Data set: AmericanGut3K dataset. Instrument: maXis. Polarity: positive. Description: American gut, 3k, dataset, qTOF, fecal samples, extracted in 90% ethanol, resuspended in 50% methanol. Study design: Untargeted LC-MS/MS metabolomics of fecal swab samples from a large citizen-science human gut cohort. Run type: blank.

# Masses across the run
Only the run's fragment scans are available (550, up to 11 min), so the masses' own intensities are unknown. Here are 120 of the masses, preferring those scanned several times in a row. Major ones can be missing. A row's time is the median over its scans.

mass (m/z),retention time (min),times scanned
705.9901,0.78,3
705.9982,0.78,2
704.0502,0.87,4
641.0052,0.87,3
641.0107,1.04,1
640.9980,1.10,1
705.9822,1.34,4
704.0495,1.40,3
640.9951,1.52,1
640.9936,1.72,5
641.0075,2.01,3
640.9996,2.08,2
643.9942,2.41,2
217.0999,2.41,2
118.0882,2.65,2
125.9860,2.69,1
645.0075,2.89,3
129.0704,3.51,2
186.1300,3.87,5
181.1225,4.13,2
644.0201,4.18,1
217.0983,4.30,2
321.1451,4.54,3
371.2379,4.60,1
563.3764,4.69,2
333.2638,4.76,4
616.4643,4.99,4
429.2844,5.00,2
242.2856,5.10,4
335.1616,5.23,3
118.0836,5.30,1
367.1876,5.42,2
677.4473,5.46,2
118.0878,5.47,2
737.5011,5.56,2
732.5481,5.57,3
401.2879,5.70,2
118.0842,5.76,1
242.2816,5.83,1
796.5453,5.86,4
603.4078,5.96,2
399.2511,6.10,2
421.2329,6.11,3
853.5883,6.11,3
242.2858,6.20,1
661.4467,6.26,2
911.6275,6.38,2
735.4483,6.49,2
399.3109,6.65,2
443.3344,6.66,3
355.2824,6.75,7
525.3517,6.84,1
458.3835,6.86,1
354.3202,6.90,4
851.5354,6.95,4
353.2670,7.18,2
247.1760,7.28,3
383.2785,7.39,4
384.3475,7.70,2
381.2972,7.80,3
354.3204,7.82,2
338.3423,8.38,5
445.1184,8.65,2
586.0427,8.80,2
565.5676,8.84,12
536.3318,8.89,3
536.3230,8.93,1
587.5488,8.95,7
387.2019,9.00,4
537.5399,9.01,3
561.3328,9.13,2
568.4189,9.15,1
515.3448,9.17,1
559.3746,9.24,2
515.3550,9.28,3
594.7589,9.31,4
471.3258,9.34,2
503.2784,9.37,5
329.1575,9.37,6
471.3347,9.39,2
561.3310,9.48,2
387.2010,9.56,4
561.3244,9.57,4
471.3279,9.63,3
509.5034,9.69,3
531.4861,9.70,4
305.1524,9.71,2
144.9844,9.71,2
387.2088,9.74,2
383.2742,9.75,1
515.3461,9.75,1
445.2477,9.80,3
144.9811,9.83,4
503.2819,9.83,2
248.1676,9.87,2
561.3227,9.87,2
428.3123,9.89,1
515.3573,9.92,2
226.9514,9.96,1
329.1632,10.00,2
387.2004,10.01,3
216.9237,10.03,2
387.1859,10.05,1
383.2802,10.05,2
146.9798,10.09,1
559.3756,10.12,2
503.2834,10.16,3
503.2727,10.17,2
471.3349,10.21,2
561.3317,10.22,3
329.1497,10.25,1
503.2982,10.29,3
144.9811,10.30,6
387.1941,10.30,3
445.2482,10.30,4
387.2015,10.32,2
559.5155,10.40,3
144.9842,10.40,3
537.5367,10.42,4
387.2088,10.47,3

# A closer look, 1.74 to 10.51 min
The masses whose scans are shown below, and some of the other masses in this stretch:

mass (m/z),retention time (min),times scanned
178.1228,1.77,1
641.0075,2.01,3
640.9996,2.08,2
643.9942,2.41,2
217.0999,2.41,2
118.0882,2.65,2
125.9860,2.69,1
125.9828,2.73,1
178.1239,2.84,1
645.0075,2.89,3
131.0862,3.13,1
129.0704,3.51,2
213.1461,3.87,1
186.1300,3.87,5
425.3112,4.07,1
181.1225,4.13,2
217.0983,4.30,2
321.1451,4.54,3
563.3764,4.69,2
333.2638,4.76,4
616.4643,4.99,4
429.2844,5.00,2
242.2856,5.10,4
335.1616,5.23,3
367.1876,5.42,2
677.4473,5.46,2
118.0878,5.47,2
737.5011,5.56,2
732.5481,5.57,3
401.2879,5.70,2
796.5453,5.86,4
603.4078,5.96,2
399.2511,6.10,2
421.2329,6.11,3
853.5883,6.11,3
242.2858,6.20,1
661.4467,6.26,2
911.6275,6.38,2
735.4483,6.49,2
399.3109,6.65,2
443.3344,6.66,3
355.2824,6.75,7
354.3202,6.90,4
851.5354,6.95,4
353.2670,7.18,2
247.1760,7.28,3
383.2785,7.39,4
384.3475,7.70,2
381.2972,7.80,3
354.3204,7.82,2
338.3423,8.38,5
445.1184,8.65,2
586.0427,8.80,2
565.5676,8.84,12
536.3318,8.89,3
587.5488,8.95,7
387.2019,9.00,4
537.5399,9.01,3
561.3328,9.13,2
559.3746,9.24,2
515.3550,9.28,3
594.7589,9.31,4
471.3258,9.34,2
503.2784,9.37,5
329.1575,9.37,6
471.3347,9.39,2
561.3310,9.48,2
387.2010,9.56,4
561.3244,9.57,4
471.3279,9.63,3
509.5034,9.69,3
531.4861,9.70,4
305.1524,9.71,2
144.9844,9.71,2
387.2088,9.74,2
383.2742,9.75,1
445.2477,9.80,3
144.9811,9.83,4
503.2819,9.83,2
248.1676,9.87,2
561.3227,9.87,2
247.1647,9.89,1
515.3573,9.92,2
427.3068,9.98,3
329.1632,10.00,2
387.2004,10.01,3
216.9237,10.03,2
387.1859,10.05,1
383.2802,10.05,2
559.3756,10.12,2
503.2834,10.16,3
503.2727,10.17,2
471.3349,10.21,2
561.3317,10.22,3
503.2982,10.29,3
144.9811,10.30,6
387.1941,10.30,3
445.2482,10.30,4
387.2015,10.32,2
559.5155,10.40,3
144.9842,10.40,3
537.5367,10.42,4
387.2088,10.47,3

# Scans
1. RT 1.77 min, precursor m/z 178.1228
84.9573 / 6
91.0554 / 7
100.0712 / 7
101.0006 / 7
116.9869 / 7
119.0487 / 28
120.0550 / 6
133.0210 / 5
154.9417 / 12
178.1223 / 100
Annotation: Best ion formula, uncertain: C11H16NO+.

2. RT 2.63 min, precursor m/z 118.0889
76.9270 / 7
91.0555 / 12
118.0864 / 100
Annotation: Best ion formula, uncertain: C5H12NO2+.

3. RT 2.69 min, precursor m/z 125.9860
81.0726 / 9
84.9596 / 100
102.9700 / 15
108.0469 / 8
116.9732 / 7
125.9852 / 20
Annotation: Probably not a sample metabolite as such: calcium adduct ion, CaC3H4NO2+. Confidence 0.65.

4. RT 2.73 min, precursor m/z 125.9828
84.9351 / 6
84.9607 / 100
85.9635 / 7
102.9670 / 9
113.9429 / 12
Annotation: Reads as inorganic or metal-containing ion. Confidence 0.80.

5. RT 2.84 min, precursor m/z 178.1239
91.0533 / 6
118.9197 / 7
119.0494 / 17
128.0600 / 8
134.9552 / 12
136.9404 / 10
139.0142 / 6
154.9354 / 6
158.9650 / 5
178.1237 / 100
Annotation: The ion is C11H16NO+. This scan alone may not settle the call.

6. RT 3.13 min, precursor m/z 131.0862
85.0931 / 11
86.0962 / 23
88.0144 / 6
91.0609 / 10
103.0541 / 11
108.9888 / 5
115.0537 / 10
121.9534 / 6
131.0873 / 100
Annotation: Precursor loses C2H4 to 103.0541. Low-mass fragments fit 115.0537 C9H7+, 103.0541 C8H7+. No formula scored well. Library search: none.

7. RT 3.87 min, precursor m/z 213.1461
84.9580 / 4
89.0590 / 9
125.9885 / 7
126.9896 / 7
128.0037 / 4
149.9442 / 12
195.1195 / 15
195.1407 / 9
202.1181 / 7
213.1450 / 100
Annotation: Best ion formula, uncertain: C10H22NaO3+. This ion alone may not settle the call.

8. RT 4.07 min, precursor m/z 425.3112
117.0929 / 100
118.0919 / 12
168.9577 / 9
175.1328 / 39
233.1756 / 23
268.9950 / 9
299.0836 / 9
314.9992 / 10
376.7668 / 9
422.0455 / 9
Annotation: Best ion formula, uncertain: C21H45O8+. Some main peaks are unassigned, so the spectrum may be mixed.

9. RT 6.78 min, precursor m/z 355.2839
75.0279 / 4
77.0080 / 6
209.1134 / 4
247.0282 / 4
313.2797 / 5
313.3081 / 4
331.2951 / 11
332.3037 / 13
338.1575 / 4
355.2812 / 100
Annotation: The ion is C21H39O4+. This scan alone may not settle the call.

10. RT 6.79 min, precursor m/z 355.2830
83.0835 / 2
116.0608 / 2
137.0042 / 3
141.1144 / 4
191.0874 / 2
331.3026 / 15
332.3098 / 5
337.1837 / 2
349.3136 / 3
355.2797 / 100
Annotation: No formula scored well. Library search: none.

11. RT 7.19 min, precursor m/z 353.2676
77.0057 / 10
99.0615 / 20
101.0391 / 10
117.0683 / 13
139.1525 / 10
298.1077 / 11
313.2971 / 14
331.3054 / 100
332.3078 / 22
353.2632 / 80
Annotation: Best ion formula, uncertain: C19H38NaO4+. This ion alone may not settle the call. Some main peaks are unassigned, so the spectrum may be mixed.

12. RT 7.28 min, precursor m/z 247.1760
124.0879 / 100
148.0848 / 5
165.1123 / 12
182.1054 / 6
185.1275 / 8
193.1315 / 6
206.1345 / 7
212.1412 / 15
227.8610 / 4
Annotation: Formula candidates: C10H23N4O3+, score 0.11. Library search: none.

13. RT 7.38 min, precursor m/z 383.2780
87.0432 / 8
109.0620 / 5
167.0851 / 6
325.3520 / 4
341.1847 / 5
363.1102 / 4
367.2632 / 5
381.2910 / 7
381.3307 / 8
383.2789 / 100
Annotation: Best ion formula, uncertain: C22H39O5+. This scan alone may not settle the call.

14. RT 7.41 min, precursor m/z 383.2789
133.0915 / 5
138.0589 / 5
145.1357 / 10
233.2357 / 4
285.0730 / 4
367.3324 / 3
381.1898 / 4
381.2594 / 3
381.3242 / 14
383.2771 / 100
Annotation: Best ion formula, uncertain: C22H39O5+. This scan alone may not settle the call.

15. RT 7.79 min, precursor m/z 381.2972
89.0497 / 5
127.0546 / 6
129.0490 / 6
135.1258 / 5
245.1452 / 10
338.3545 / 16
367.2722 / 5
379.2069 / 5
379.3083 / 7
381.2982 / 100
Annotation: Best ion formula, uncertain: C23H41O4+. This scan alone may not settle the call.

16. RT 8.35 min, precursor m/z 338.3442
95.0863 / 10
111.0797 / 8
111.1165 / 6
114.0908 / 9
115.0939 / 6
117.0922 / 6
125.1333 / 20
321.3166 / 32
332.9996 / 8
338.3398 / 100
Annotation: Precursor loses NH3 to 321.3166. Low-mass fragments fit 111.1165 C8H15+, 95.0863 C7H11+. No formula scored well. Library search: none.

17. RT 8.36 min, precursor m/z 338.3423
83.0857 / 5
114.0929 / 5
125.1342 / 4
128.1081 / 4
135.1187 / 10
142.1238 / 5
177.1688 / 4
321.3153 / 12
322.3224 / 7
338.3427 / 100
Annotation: Tentatively the lipid FA 22:1 amide (C22H43NO, [M+H]+).

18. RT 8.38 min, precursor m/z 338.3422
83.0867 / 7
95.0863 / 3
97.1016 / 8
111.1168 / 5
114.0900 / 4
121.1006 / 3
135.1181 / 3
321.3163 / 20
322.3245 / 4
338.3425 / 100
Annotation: Tentatively the lipid FA 22:1 amide (C22H43NO, [M+H]+). Confidence 0.57.
Peak formulas, by exact mass: m/z 95.0863 C7H11+; m/z 97.1016 C7H13+; m/z 111.1168 C8H15+; m/z 121.1006 C9H13+; m/z 321.3163 C22H41O+ (loss of NH3); m/z 338.3425 precursor

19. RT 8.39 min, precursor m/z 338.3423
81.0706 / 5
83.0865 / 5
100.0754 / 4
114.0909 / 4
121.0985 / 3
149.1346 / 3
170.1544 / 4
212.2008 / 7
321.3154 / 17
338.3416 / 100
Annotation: Likely the lipid FA 22:1 amide (C22H43NO, [M+H]+). Confidence 0.75.
Peak formulas, by exact mass: m/z 81.0706 C6H9+; m/z 100.0754 C5H10NO+; m/z 114.0909 C6H12NO+; m/z 170.1544 C10H20NO+ (loss of C12H24); m/z 212.2008 C13H26NO+ (loss of C9H18); m/z 321.3154 C22H41O+ (loss of NH3); m/z 338.3416 precursor

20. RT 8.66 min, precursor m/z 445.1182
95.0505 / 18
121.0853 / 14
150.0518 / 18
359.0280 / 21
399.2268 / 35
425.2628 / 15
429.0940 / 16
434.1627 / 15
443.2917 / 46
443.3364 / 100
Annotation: Best ion formula, uncertain: C20H26KN2O5S+. This scan alone may not settle the call.

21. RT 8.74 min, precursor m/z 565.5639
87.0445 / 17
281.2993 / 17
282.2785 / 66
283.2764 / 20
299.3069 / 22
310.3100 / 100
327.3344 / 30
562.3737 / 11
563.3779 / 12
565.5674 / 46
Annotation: Best ion formula, uncertain: C36H73N2O2+. This scan alone may not settle the call. Confidence 0.81.
Ranked candidates for C36H72N2O2 [M+H]+: N-[2-(hexadecanoylamino)ethyl]octadecanamide, CCCCCCCCCCCCCCCCCC(=O)NCCNC(=O)CCCCCCCCCCCCCCC, p=0.13; N-[4-(hexadecanoylamino)butyl]hexadecanamide, CCCCCCCCCCCCCCCC(=O)NCCCCNC(=O)CCCCCCCCCCCCCCC, p=0.03; not listed, p=0.84
Peak formulas, by exact mass: m/z 87.0445 C4H7O2+; m/z 282.2785 C18H36NO+; m/z 299.3069 C18H39N2O+; m/z 310.3100 C20H40NO+; m/z 327.3344 C20H43N2O+; m/z 565.5674 precursor

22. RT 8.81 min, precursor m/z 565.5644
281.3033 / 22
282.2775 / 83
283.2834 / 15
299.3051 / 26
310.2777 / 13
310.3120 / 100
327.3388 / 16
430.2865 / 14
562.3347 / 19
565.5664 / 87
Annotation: Best ion formula, uncertain: C36H73N2O2+. This scan alone may not settle the call.

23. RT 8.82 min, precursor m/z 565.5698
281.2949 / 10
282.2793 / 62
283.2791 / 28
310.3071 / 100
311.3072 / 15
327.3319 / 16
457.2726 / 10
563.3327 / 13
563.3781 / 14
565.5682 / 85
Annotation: The ion is C36H73N2O2+. This scan alone may not settle the call. Some main peaks are unassigned, so the spectrum may be mixed.

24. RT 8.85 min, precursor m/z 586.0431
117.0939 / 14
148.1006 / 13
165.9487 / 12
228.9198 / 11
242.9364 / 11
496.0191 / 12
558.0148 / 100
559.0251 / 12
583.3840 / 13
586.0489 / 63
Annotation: No formula scored well. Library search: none.

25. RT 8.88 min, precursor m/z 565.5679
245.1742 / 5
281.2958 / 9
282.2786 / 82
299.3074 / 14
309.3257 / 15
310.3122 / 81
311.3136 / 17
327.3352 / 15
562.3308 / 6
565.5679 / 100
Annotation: Likely N-[2-(hexadecanoylamino)ethyl]octadecanamide, CCCCCCCCCCCCCCCCCC(=O)NCCNC(=O)CCCCCCCCCCCCCCC or a close isomer (C36H72N2O2, [M+H]+). This scan alone may not settle the call. Confidence 0.74.
Peak formulas, by exact mass: m/z 281.2958 C18H37N2+; m/z 282.2786 C18H36NO+; m/z 309.3257 C20H41N2+; m/z 327.3352 C20H43N2O+; m/z 565.5679 precursor

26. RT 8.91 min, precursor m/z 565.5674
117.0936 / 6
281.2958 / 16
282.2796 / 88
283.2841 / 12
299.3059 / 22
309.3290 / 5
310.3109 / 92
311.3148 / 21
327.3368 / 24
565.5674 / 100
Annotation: Likely N-[2-(hexadecanoylamino)ethyl]octadecanamide, CCCCCCCCCCCCCCCCCC(=O)NCCNC(=O)CCCCCCCCCCCCCCC or a close isomer (C36H72N2O2, [M+H]+). Confidence 0.72.
Peak formulas, by exact mass: m/z 281.2958 C18H37N2+; m/z 282.2796 C18H36NO+; m/z 299.3059 C18H39N2O+; m/z 310.3109 C20H40NO+; m/z 327.3368 C20H43N2O+; m/z 565.5674 precursor

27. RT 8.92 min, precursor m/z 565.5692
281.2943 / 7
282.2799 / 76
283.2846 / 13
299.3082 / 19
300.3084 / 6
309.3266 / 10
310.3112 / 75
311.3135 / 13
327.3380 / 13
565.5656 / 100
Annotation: Likely N-[2-(hexadecanoylamino)ethyl]octadecanamide, CCCCCCCCCCCCCCCCCC(=O)NCCNC(=O)CCCCCCCCCCCCCCC or a close isomer (C36H72N2O2, [M+H]+). Confidence 0.73.
Peak formulas, by exact mass: m/z 281.2943 C18H37N2+; m/z 282.2799 C18H36NO+; m/z 309.3266 C20H41N2+; m/z 310.3112 C20H40NO+; m/z 327.3380 C20H43N2O+; m/z 565.5656 precursor

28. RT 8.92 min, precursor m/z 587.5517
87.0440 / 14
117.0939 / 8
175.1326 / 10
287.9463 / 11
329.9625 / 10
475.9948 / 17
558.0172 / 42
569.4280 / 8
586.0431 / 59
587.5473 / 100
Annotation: Best ion formula, uncertain: C36H72N2NaO2+. This ion alone may not settle the call. Some main peaks are unassigned, so the spectrum may be mixed.

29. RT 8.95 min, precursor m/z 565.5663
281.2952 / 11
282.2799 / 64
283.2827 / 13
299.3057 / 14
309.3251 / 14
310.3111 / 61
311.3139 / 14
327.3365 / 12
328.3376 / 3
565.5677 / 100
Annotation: Likely N-[2-(hexadecanoylamino)ethyl]octadecanamide, CCCCCCCCCCCCCCCCCC(=O)NCCNC(=O)CCCCCCCCCCCCCCC or a close isomer (C36H72N2O2, [M+H]+). Confidence 0.73.
Peak formulas, by exact mass: m/z 281.2952 C18H37N2+; m/z 282.2799 C18H36NO+; m/z 299.3057 C18H39N2O+; m/z 309.3251 C20H41N2+; m/z 310.3111 C20H40NO+; m/z 327.3365 C20H43N2O+; m/z 565.5677 precursor

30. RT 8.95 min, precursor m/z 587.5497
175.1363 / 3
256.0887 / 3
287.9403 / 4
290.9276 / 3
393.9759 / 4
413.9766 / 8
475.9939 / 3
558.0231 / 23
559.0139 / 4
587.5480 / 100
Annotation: Best ion formula, uncertain: C36H72N2NaO2+. This ion alone may not settle the call.

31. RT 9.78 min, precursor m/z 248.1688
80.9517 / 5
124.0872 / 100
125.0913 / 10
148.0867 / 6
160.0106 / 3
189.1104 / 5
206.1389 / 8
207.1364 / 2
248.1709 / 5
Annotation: Best ion formula, uncertain: C12H19N6+. What was isolated is the M+1 isotope of that ion. Confidence 0.86.

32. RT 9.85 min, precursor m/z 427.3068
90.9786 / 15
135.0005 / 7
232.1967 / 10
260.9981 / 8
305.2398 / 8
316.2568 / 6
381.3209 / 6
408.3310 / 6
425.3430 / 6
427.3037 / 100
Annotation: Best ion formula, uncertain: C25H39N4O2+. This scan alone may not settle the call.

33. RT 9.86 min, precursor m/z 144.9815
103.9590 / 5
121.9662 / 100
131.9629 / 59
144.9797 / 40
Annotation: Reads as inorganic or metal-containing ion. Confidence 0.80.

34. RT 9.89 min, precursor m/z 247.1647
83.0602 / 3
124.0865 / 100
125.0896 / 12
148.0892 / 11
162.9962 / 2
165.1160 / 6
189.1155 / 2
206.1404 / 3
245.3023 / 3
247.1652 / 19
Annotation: The ion is C12H19N6+. This scan alone may not settle the call. Confidence 0.94.
Peak formulas, by exact mass: m/z 124.0865 C6H10N3+ (loss of C6H9N3); m/z 247.1652 precursor

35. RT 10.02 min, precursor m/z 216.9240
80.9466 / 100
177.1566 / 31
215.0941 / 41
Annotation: Probably not a sample metabolite as such: salt cluster ion, C2H2O4ClNa4+. This scan alone may not settle the call. Confidence 0.93.

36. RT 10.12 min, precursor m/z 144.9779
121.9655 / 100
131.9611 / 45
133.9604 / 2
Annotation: Reads as inorganic or metal-containing ion. This scan alone may not settle the call. Confidence 0.59.

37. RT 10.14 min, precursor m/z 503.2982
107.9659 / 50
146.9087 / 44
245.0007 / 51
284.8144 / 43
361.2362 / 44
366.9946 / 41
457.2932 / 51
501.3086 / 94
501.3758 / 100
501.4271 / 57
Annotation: Best ion formula, uncertain: C27H44NaO7+. This scan alone may not settle the call.

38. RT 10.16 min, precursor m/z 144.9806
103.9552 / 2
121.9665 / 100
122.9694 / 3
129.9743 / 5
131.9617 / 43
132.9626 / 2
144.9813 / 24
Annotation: Reads as inorganic or metal-containing ion. Confidence 0.80.

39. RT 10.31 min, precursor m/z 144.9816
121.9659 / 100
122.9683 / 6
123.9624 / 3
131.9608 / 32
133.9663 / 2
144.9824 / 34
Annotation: Reads as inorganic or metal-containing ion. Confidence 0.80.

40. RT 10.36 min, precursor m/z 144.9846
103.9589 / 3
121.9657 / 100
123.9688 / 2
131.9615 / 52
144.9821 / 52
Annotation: Reads as inorganic or metal-containing ion. This scan alone may not settle the call. Confidence 0.58.

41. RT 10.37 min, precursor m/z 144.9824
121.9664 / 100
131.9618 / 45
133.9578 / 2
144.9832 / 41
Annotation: Reads as inorganic or metal-containing ion. Confidence 0.80.

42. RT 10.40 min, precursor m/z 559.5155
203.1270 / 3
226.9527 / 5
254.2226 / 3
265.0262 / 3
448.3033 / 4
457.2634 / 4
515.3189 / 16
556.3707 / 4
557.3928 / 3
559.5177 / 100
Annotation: Best ion formula, uncertain: C34H68N2NaO2+. This ion alone may not settle the call.

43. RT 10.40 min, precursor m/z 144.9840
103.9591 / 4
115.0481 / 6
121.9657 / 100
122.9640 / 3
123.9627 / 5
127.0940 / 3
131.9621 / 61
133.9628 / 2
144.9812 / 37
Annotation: Best ion formula, uncertain: C5H2N2NaS+. This scan alone may not settle the call. Some main peaks are unassigned, so the spectrum may be mixed.

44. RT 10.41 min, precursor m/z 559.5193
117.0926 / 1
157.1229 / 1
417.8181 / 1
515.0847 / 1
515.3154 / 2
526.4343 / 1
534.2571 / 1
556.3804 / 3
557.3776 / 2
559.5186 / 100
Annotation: Best ion formula, uncertain: C34H68N2NaO2+. This ion alone may not settle the call.

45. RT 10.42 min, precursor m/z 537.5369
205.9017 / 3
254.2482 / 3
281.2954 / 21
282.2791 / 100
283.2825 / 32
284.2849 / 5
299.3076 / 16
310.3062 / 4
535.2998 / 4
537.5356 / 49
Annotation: Tentatively N-[2-(hexadecanoylamino)ethyl]hexadecanamide, CCCCCCCCCCCCCCCC(=O)NCCNC(=O)CCCCCCCCCCCCCCC or a related isomer (C34H68N2O2, [M+H]+). This scan alone may not settle the call. Confidence 0.59.
Peak formulas, by exact mass: m/z 281.2954 C18H37N2+; m/z 282.2791 C18H36NO+; m/z 537.5356 precursor

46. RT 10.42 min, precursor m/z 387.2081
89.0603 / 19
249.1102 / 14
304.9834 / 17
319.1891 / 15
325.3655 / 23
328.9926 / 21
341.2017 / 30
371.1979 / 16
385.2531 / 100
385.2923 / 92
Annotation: Precursor loses CH2O2 to 341.2017. Low-mass fragments fit 89.0603 C4H9O2+. Often a marker: 89.0603 (polyethylene glycol unit); isomers are possible. No formula scored well. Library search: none.

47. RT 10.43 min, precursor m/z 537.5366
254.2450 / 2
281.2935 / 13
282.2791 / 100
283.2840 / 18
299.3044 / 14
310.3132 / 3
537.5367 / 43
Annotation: Tentatively N-[2-(hexadecanoylamino)ethyl]hexadecanamide, CCCCCCCCCCCCCCCC(=O)NCCNC(=O)CCCCCCCCCCCCCCC or a related isomer (C34H68N2O2, [M+H]+). Confidence 0.68. Class: Fatty Acyls.
Peak formulas, by exact mass: m/z 281.2935 C18H37N2+; m/z 282.2791 C18H36NO+; m/z 299.3044 C18H39N2O+; m/z 537.5367 precursor

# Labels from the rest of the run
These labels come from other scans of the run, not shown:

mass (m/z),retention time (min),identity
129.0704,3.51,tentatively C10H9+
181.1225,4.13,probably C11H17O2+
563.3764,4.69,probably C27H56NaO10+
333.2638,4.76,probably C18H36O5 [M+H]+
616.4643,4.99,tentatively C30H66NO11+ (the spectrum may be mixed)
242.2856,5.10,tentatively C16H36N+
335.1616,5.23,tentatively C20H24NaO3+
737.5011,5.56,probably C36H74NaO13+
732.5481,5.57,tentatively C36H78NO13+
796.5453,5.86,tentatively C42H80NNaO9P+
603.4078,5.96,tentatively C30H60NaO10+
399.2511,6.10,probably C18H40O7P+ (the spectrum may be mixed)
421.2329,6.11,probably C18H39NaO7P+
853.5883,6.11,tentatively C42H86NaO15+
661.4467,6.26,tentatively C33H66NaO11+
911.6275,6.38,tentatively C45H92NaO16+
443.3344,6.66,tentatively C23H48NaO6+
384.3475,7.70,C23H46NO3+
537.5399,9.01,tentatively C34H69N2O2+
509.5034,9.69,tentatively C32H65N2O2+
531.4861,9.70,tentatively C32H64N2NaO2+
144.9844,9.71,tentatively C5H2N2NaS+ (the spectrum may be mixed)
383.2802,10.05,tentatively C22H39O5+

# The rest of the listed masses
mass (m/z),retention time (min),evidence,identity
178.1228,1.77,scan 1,tentatively C11H16NO+
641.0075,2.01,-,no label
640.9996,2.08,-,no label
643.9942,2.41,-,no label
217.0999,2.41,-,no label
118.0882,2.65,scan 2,tentatively C5H12NO2+
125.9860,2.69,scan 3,probably a calcium adduct ion
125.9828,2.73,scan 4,probably an inorganic or metal-containing ion
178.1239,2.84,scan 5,probably C11H16NO+
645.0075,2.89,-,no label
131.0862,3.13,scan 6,no label
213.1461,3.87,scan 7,tentatively C10H22NaO3+
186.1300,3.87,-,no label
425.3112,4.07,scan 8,tentatively C21H45O8+ (the spectrum may be mixed)
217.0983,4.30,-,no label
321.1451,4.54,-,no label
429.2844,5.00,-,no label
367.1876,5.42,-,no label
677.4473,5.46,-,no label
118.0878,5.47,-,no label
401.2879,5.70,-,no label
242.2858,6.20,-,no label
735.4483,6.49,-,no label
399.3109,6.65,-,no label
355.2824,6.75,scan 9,probably C21H39O4+
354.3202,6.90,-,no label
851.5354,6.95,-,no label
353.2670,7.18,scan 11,tentatively C19H38NaO4+ (the spectrum may be mixed)
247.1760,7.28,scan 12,no label
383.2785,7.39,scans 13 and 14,tentatively C22H39O5+
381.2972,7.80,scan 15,tentatively C23H41O4+
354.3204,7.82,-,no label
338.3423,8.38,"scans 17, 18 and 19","likely FA 22:1 amide, C22H43NO [M+H]+, usually a lab contaminant"
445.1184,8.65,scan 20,tentatively C20H26KN2O5S+
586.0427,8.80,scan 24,no label
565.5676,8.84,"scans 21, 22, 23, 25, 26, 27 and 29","likely N-[2-(hexadecanoylamino)ethyl]octadecanamide or an isomer, C36H72N2O2 [M+H]+, usually a lab contaminant"
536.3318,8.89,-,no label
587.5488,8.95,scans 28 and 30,tentatively C36H72N2NaO2+ (the spectrum may be mixed)
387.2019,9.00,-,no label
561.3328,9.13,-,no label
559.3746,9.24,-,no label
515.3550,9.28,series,"likely a PEG-type polymer or detergent, in a series with steps of C2H4O"
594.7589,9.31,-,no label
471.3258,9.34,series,"likely a PEG-type polymer or detergent, in a series with steps of C2H4O"
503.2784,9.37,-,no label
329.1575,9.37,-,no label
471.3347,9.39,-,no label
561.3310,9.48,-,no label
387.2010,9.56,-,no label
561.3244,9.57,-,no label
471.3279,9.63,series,"likely a PEG-type polymer or detergent, in a series with steps of C2H4O"
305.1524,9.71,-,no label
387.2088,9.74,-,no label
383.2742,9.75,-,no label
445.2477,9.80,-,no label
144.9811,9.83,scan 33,probably an inorganic or metal-containing ion
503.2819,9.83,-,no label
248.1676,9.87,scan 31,perhaps an isotope peak of C12H19N6+
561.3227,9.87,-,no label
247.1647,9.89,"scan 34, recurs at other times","probably C12H19N6+ (perhaps background, or a peak's tail)"
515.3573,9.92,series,"likely a PEG-type polymer or detergent, in a series with steps of C2H4O"
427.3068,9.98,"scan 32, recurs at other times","tentatively C25H39N4O2+ (perhaps background, or a peak's tail)"
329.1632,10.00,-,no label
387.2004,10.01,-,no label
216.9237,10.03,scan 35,probably a salt cluster ion
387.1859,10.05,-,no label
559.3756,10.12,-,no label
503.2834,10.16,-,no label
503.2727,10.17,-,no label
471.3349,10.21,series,"likely a PEG-type polymer or detergent, in a series with steps of C2H4O"
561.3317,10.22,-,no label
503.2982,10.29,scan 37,tentatively C27H44NaO7+
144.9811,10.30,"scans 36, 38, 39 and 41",probably an inorganic or metal-containing ion
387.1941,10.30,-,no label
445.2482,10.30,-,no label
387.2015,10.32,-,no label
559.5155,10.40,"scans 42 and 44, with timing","probably [M+Na]+ of the molecule that gives 537.5367 (tentatively N-[2-(hexadecanoylamino)ethyl]hexadecanamide or an isomer), usually a lab contaminant"
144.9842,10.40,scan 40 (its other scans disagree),probably an inorganic or metal-containing ion
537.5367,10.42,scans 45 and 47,"tentatively N-[2-(hexadecanoylamino)ethyl]hexadecanamide or an isomer, C34H68N2O2 [M+H]+, usually a lab contaminant"
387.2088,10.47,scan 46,no label

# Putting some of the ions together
- At 10.42 min, 2 masses probably come from one molecule, tentatively N-[2-(hexadecanoylamino)ethyl]hexadecanamide or an isomer (C34H68N2O2), usually a lab contaminant: 537.5367 [M+H]+ and 559.5155 [M+Na]+.